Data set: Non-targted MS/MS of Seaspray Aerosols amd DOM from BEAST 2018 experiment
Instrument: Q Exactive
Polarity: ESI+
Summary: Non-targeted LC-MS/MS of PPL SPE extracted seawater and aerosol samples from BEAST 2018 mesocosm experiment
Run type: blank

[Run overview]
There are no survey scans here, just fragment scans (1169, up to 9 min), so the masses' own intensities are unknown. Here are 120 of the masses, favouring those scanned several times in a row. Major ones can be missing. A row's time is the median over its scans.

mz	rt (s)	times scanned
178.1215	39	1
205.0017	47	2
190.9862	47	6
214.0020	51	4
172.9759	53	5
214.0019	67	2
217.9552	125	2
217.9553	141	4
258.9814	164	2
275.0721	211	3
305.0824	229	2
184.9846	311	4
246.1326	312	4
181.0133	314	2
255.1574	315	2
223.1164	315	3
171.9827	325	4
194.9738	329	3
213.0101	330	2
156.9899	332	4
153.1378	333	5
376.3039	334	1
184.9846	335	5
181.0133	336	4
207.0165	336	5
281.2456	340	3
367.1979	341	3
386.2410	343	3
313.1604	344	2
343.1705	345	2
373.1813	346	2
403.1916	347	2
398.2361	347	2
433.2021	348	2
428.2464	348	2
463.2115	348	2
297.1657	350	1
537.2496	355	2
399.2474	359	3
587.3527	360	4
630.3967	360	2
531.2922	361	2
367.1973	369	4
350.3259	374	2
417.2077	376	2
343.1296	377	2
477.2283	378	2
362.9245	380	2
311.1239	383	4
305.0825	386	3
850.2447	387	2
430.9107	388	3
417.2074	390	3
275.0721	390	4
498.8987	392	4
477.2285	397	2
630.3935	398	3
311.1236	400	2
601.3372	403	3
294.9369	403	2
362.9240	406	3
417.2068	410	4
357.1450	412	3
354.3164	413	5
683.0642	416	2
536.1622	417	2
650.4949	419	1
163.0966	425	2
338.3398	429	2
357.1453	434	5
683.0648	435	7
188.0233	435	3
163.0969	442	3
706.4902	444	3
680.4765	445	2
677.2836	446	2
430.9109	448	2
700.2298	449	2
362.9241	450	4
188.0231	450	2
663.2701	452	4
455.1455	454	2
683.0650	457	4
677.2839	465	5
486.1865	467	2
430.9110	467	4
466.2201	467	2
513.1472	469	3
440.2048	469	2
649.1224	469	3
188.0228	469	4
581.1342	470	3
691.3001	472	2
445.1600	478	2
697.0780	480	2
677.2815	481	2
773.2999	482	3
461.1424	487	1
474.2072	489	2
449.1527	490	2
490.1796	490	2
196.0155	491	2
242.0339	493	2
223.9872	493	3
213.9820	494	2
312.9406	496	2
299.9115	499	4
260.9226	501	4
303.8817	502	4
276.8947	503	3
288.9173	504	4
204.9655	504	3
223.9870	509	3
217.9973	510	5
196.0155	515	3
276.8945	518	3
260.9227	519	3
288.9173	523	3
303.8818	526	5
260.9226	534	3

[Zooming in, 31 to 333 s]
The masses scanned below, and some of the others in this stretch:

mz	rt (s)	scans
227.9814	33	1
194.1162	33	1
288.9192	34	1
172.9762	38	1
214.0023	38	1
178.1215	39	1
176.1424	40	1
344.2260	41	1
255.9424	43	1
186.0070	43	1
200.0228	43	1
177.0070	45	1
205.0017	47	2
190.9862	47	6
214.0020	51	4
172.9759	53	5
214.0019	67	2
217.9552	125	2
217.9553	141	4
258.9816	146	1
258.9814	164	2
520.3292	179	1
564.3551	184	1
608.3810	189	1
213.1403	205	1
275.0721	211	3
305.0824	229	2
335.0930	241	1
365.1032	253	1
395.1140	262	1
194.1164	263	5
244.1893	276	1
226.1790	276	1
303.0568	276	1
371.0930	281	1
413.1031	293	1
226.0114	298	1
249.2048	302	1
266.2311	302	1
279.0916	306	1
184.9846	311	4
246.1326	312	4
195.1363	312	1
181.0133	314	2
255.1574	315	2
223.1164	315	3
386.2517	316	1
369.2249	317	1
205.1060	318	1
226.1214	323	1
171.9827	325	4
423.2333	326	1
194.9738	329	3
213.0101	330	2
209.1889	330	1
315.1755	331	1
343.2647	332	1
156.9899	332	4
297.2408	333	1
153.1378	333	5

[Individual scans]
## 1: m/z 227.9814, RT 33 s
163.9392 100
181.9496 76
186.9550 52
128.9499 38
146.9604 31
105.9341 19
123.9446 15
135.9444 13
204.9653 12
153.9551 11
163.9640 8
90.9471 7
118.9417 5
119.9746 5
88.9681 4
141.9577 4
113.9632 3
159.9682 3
Likely inorganic or metal-containing ion. Estimated probability 0.80.

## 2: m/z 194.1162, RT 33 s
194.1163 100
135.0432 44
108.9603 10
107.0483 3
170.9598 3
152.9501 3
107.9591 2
Composition C11H16NO2+; not identified further. Estimated probability 0.96.
Possible structures for C11H16NO2 [M]+ (probability):
- 0.49 (4-carboxyphenyl)methyl-trimethylazanium, C[N+](C)(C)Cc1ccc(C(=O)O)cc1
- 0.51 other

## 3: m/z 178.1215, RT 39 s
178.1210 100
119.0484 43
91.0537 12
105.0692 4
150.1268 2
Composition C11H16NO+; not identified further. Estimated probability 1.00.
Possible structures for C11H16NO [M]+ (probability):
- 0.51 trimethyl(phenacyl)azanium, C[N+](C)(C)CC(=O)c1ccccc1
- 0.49 other

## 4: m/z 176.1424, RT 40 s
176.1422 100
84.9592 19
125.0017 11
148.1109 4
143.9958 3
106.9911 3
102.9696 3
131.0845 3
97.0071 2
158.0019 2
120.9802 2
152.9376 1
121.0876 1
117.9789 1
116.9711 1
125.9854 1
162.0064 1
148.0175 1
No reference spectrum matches. No confident formula. Losses from the precursor: C2H4 to 148.1109, C2H7N to 131.0845.

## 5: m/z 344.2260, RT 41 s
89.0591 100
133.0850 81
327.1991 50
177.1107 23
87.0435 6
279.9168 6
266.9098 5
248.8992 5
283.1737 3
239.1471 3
Fragment formulas: 327.1991 C14H31O8+, 177.1107 C8H17O4+, 133.0850 C6H13O3+, 89.0591 C4H9O2+. heptaethylene glycol, OCCOCCOCCOCCOCCOCCOCCO or a close isomer (C14H30O8, [M+NH4]+). Estimated probability 0.98. Likely class: Organooxygen compounds.
Possible structures for C14H30O8 [M+NH4]+ (probability):
- 0.48 heptaethylene glycol, OCCOCCOCCOCCOCCOCCOCCO
- 0.52 other

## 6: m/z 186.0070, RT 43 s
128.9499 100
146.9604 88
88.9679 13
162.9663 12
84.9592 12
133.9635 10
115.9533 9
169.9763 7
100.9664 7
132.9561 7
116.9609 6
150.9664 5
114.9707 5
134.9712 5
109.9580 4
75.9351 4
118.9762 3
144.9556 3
Likely inorganic or metal-containing ion. Estimated probability 0.80.

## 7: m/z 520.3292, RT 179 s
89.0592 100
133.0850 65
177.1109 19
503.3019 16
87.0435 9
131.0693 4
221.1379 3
Putatively undecaethylene glycol (C22H46O12, [M+NH4]+): O(CCO)CCOCCOCCOCCOCCOCCOCCOCCOCCOCCO Regioisomers cannot be ruled out by MS2.

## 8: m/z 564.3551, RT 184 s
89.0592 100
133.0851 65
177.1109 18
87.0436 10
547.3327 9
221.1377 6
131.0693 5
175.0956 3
Putatively dodecaethylene glycol (C24H50O13, [M+NH4]+): OCCOCCOCCOCCOCCOCCOCCOCCOCCOCCOCCOCCO. Belongs to Organic oxygen compounds / Organooxygen compounds.

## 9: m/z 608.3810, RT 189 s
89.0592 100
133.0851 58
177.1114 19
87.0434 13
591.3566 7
Formula C26H54O14, ion [M+NH4]+. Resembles HO-PEG13-OH (C(CO)OCCOCCOCCOCCOCCOCCOCCOCCOCCOCCOCCOCCO) but not peak for peak; possibly an isomer.

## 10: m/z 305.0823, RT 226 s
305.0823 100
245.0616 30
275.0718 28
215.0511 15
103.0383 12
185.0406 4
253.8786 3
Assigned product ions: 275.0718 C9H16NaO8+, 245.0616 C8H14NaO7+, 215.0511 C7H12NaO6+, 185.0406 C6H10NaO5+, 103.0383 C4H7O3+. Ion formula probably C10H18NaO9+. Estimated probability 0.62.

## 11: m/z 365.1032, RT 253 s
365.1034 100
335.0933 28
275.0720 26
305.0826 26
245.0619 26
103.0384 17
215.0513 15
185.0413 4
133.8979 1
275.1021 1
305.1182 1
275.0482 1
Likely Melibiose, OCC1OC(OCC2OC(O)C(O)C(O)C2O)C(O)C(O)C1O or a close isomer (C12H22O11, [M+Na]+). Estimated probability 0.75. Likely class: Organooxygen compounds.
Possible structures for C12H22O11 [M+Na]+ (probability):
- 0.16 Melibiose, OCC1OC(OCC2OC(O)C(O)C(O)C2O)C(O)C(O)C1O
- 0.09 CC(=O)OCOCOCOCOCOCOCOCOC(C)=O
- 0.75 other

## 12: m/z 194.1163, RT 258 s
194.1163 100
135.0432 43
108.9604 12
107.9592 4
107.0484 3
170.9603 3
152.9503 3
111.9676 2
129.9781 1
Composition C11H16NO2+; not identified further. Estimated probability 0.96.
Possible structures for C11H16NO2 [M]+ (probability):
- 0.49 (4-carboxyphenyl)methyl-trimethylazanium, C[N+](C)(C)Cc1ccc(C(=O)O)cc1
- 0.51 other

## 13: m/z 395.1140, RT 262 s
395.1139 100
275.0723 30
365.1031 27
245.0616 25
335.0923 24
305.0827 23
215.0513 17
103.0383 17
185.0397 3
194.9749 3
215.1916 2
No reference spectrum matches. Formula candidates: C13H24NaO12+ 0.51; C19H23O7S+ 0.48. Top candidate: [M+Na]+ of C13H24O12. If C13H24NaO12+: fragment formulas: 365.1031 C12H22NaO11+, 335.0923 C11H20NaO10+, 275.0723 C9H16NaO8+, 245.0616 C8H14NaO7+. Losses from the precursor: CH2O to 365.1031, C2H4O2 to 335.0923, C6H12O6 to 215.0513.

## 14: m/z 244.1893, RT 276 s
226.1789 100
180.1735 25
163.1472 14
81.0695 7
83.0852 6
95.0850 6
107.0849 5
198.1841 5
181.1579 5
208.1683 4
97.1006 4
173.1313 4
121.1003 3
C13H26NO3+; most likely C13H25NO3 as [M+H]+. No structure assigned. Estimated probability 0.99. Likely class: Fatty Acyls.
Possible structures for C13H25NO3 [M+H]+ (probability):
- 0.21 13-amino-13-oxotridecanoic acid, NC(=O)CCCCCCCCCCCC(=O)O (in silico)
- 0.79 other

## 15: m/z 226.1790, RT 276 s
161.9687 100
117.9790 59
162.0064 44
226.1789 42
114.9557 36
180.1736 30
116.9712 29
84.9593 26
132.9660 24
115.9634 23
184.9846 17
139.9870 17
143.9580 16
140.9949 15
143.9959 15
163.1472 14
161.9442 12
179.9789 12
Composition C13H24NO2+; not identified further. Another ion of the same compound would help confirm this. Some main peaks are unassigned, so the spectrum may be mixed.

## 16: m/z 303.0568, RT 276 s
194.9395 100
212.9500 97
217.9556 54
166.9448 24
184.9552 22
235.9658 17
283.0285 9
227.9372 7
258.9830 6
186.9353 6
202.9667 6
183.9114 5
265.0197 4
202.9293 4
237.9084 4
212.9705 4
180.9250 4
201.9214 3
Likely inorganic or metal-containing ion. Estimated probability 0.80.

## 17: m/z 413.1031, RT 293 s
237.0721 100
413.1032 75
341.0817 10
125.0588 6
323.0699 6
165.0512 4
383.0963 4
Ion formula probably C16H22NaO11+. Estimated probability 0.72.

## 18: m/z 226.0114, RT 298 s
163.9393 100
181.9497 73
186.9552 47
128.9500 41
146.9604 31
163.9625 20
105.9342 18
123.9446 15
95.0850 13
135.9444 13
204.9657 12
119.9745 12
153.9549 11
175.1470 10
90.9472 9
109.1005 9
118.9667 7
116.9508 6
Likely inorganic or metal-containing ion. Estimated probability 0.80.

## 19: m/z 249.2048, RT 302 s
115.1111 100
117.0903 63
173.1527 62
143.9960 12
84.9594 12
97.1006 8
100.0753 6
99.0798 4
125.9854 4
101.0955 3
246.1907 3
Fragment formulas: 173.1527 C10H21O2+, 117.0903 C6H13O2+, 115.1111 C7H15O+, 97.1006 C7H13+. C13H29O4+; most likely C13H28O4 as [M+H]+. No structure assigned. Estimated probability 0.99.

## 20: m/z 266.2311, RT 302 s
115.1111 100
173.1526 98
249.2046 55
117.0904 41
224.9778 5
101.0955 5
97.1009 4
Appears at about the same time as scan 19, and together they fit one molecule, C13H28O4, as [M+H]+ there and [M+NH4]+ here. Fragment formulas: 173.1526 C10H21O2+, 115.1111 C7H15O+. Likely Tri(propylene glycol) butyl ether, CCCCOCC(C)OCC(C)OCC(C)O (C13H28O4, [M+NH4]+). Estimated probability 0.71. Likely class: Organooxygen compounds.
Possible structures for C13H28O4 [M+NH4]+ (probability):
- 0.71 Tri(propylene glycol) butyl ether, CCCCOCC(C)OCC(C)OCC(C)O
- 0.08 3-[3-(3-butoxypropoxy)propoxy]propan-1-ol, CCCCOCCCOCCCOCCCO
- 0.21 other

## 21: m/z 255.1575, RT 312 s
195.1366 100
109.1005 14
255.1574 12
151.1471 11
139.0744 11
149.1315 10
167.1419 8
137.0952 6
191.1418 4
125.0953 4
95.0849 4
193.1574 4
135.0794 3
Composition C14H23O4+; not identified further. Estimated probability 0.99.

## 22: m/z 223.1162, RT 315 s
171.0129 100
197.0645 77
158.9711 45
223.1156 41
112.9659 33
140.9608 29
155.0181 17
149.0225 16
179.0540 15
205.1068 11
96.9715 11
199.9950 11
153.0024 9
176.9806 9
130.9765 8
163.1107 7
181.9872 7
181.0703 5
Ion formula probably C9H19O6+. The call may need more than this one scan. Some main peaks are unassigned, so the spectrum may be mixed.

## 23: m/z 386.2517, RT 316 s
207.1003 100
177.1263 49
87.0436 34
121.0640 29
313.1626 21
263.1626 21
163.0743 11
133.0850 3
Assigned product ions: 207.1003 C12H15O3+, 177.1263 C12H17O+, 121.0640 C8H9O+, 87.0436 C4H7O2+. Likely Cc1cc(CCC(=O)OCCOCCOCCO)cc(C(C)(C)C)c1O (C20H32O6, [M+NH4]+). Estimated probability 0.80.
Possible structures for C20H32O6 [M+NH4]+ (probability):
- 0.80 Cc1cc(CCC(=O)OCCOCCOCCO)cc(C(C)(C)C)c1O
- 0.20 other

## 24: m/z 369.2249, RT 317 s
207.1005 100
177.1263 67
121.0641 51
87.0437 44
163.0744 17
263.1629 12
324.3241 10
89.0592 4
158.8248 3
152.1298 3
Appears at about the same time as scan 23, and the two masses fit one molecule, C20H32O6, as [M+NH4]+ there and [M+H]+ here. Assigned product ions: 207.1005 C12H15O3+, 177.1263 C12H17O+. Likely Cc1cc(CCC(=O)OCCOCCOCCO)cc(C(C)(C)C)c1O (C20H32O6, [M+H]+). Estimated probability 0.72. Likely class: Benzene and substituted derivatives.
Possible structures for C20H32O6 [M+H]+ (probability):
- 0.72 Cc1cc(CCC(=O)OCCOCCOCCO)cc(C(C)(C)C)c1O
- 0.28 other

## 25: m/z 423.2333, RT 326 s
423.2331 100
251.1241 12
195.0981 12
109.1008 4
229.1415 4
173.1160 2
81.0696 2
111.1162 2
Peaks explained: 251.1241 C12H20NaO4+, 229.1415 C12H21O4+, 195.0981 C9H16NaO3+, 173.1160 C9H17O3+, 109.1008 C8H13+, 81.0696 C6H9+. Ion formula probably C21H36NaO7+.

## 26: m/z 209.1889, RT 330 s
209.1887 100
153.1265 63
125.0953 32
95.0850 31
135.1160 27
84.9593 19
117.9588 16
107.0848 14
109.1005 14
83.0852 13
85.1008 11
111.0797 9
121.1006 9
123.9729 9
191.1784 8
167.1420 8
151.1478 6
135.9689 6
Composition C14H25O+; not identified further. Estimated probability 1.00.

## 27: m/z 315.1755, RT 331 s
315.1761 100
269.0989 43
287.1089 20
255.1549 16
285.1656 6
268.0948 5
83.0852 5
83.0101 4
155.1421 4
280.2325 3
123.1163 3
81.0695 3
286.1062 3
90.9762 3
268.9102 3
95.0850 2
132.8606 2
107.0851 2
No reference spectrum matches. No confident formula. Losses from the precursor: CH2O to 285.1656, C2H4O2 to 255.1549.

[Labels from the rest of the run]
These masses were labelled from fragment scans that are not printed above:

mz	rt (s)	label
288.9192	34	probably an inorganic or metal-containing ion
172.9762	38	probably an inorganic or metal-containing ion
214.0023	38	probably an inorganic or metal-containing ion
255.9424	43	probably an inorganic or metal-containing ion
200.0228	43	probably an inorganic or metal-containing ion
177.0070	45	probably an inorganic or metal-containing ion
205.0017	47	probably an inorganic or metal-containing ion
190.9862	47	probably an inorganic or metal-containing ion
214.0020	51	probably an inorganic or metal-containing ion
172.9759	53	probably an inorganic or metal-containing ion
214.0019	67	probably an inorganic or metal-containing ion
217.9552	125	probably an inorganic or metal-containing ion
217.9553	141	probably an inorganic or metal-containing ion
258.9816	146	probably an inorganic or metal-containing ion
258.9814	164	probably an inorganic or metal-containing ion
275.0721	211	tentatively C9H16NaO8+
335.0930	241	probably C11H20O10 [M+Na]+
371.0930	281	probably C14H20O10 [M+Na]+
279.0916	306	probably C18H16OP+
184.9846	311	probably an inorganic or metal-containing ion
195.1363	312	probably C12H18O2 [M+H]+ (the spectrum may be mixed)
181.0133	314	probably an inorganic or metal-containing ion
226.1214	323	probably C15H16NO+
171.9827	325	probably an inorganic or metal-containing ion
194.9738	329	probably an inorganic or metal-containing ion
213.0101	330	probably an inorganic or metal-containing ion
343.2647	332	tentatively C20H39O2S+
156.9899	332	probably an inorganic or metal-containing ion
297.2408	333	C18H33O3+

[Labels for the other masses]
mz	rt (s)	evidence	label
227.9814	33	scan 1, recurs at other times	probably an inorganic or metal-containing ion (perhaps background, or a peak's tail)
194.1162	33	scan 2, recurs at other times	C11H16NO2+ (perhaps background, or a peak's tail)
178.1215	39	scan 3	C11H16NO+
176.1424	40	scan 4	unknown
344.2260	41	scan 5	heptaethylene glycol or an isomer, C14H30O8 [M+NH4]+, usually a lab contaminant
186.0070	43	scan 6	probably an inorganic or metal-containing ion
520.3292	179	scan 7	putatively undecaethylene glycol, C22H46O12 [M+NH4]+, usually a lab contaminant
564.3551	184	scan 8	putatively dodecaethylene glycol, C24H50O13 [M+NH4]+, usually a lab contaminant
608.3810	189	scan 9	tentatively HO-PEG13-OH or an isomer, C26H54O14 [M+NH4]+, usually a lab contaminant
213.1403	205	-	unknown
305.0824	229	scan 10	tentatively C10H18NaO9+
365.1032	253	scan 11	likely Melibiose or an isomer, C12H22O11 [M+Na]+
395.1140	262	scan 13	unknown
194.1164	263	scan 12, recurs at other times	C11H16NO2+ (perhaps background, or a peak's tail)
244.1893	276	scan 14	probably C13H25NO3 [M+H]+
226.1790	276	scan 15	probably C13H24NO2+ (the spectrum may be mixed)
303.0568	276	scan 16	probably an inorganic or metal-containing ion
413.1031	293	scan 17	tentatively C16H22NaO11+
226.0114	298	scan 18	probably an inorganic or metal-containing ion
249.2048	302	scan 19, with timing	probably [M+H]+ of the molecule that gives 266.2311 (likely Tri(propylene glycol) butyl ether), usually a lab contaminant
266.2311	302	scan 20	likely Tri(propylene glycol) butyl ether, C13H28O4 [M+NH4]+, usually a lab contaminant
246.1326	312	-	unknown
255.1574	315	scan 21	C14H23O4+
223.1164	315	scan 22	tentatively C9H19O6+ (the spectrum may be mixed)
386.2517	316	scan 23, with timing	probably [M+NH4]+ of the molecule that gives 369.2249 (likely Cc1cc(CCC(=O)OCCOCCOCCO)cc(C(C)(C)C)c1O), usually a lab contaminant
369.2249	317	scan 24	likely Cc1cc(CCC(=O)OCCOCCOCCO)cc(C(C)(C)C)c1O, C20H32O6 [M+H]+, usually a lab contaminant
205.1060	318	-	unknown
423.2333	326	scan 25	tentatively C21H36NaO7+
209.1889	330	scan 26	C14H25O+
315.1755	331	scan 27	unknown
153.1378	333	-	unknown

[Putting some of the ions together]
- At 302 s, 2 masses probably come from one molecule, likely Tri(propylene glycol) butyl ether (C13H28O4), usually a lab contaminant: 266.2311 [M+NH4]+ and 249.2048 [M+H]+.
- At 317 s, 2 masses probably come from one molecule, likely Cc1cc(CCC(=O)OCCOCCOCCO)cc(C(C)(C)C)c1O (C20H32O6), usually a lab contaminant: 369.2249 [M+H]+ and 386.2517 [M+NH4]+.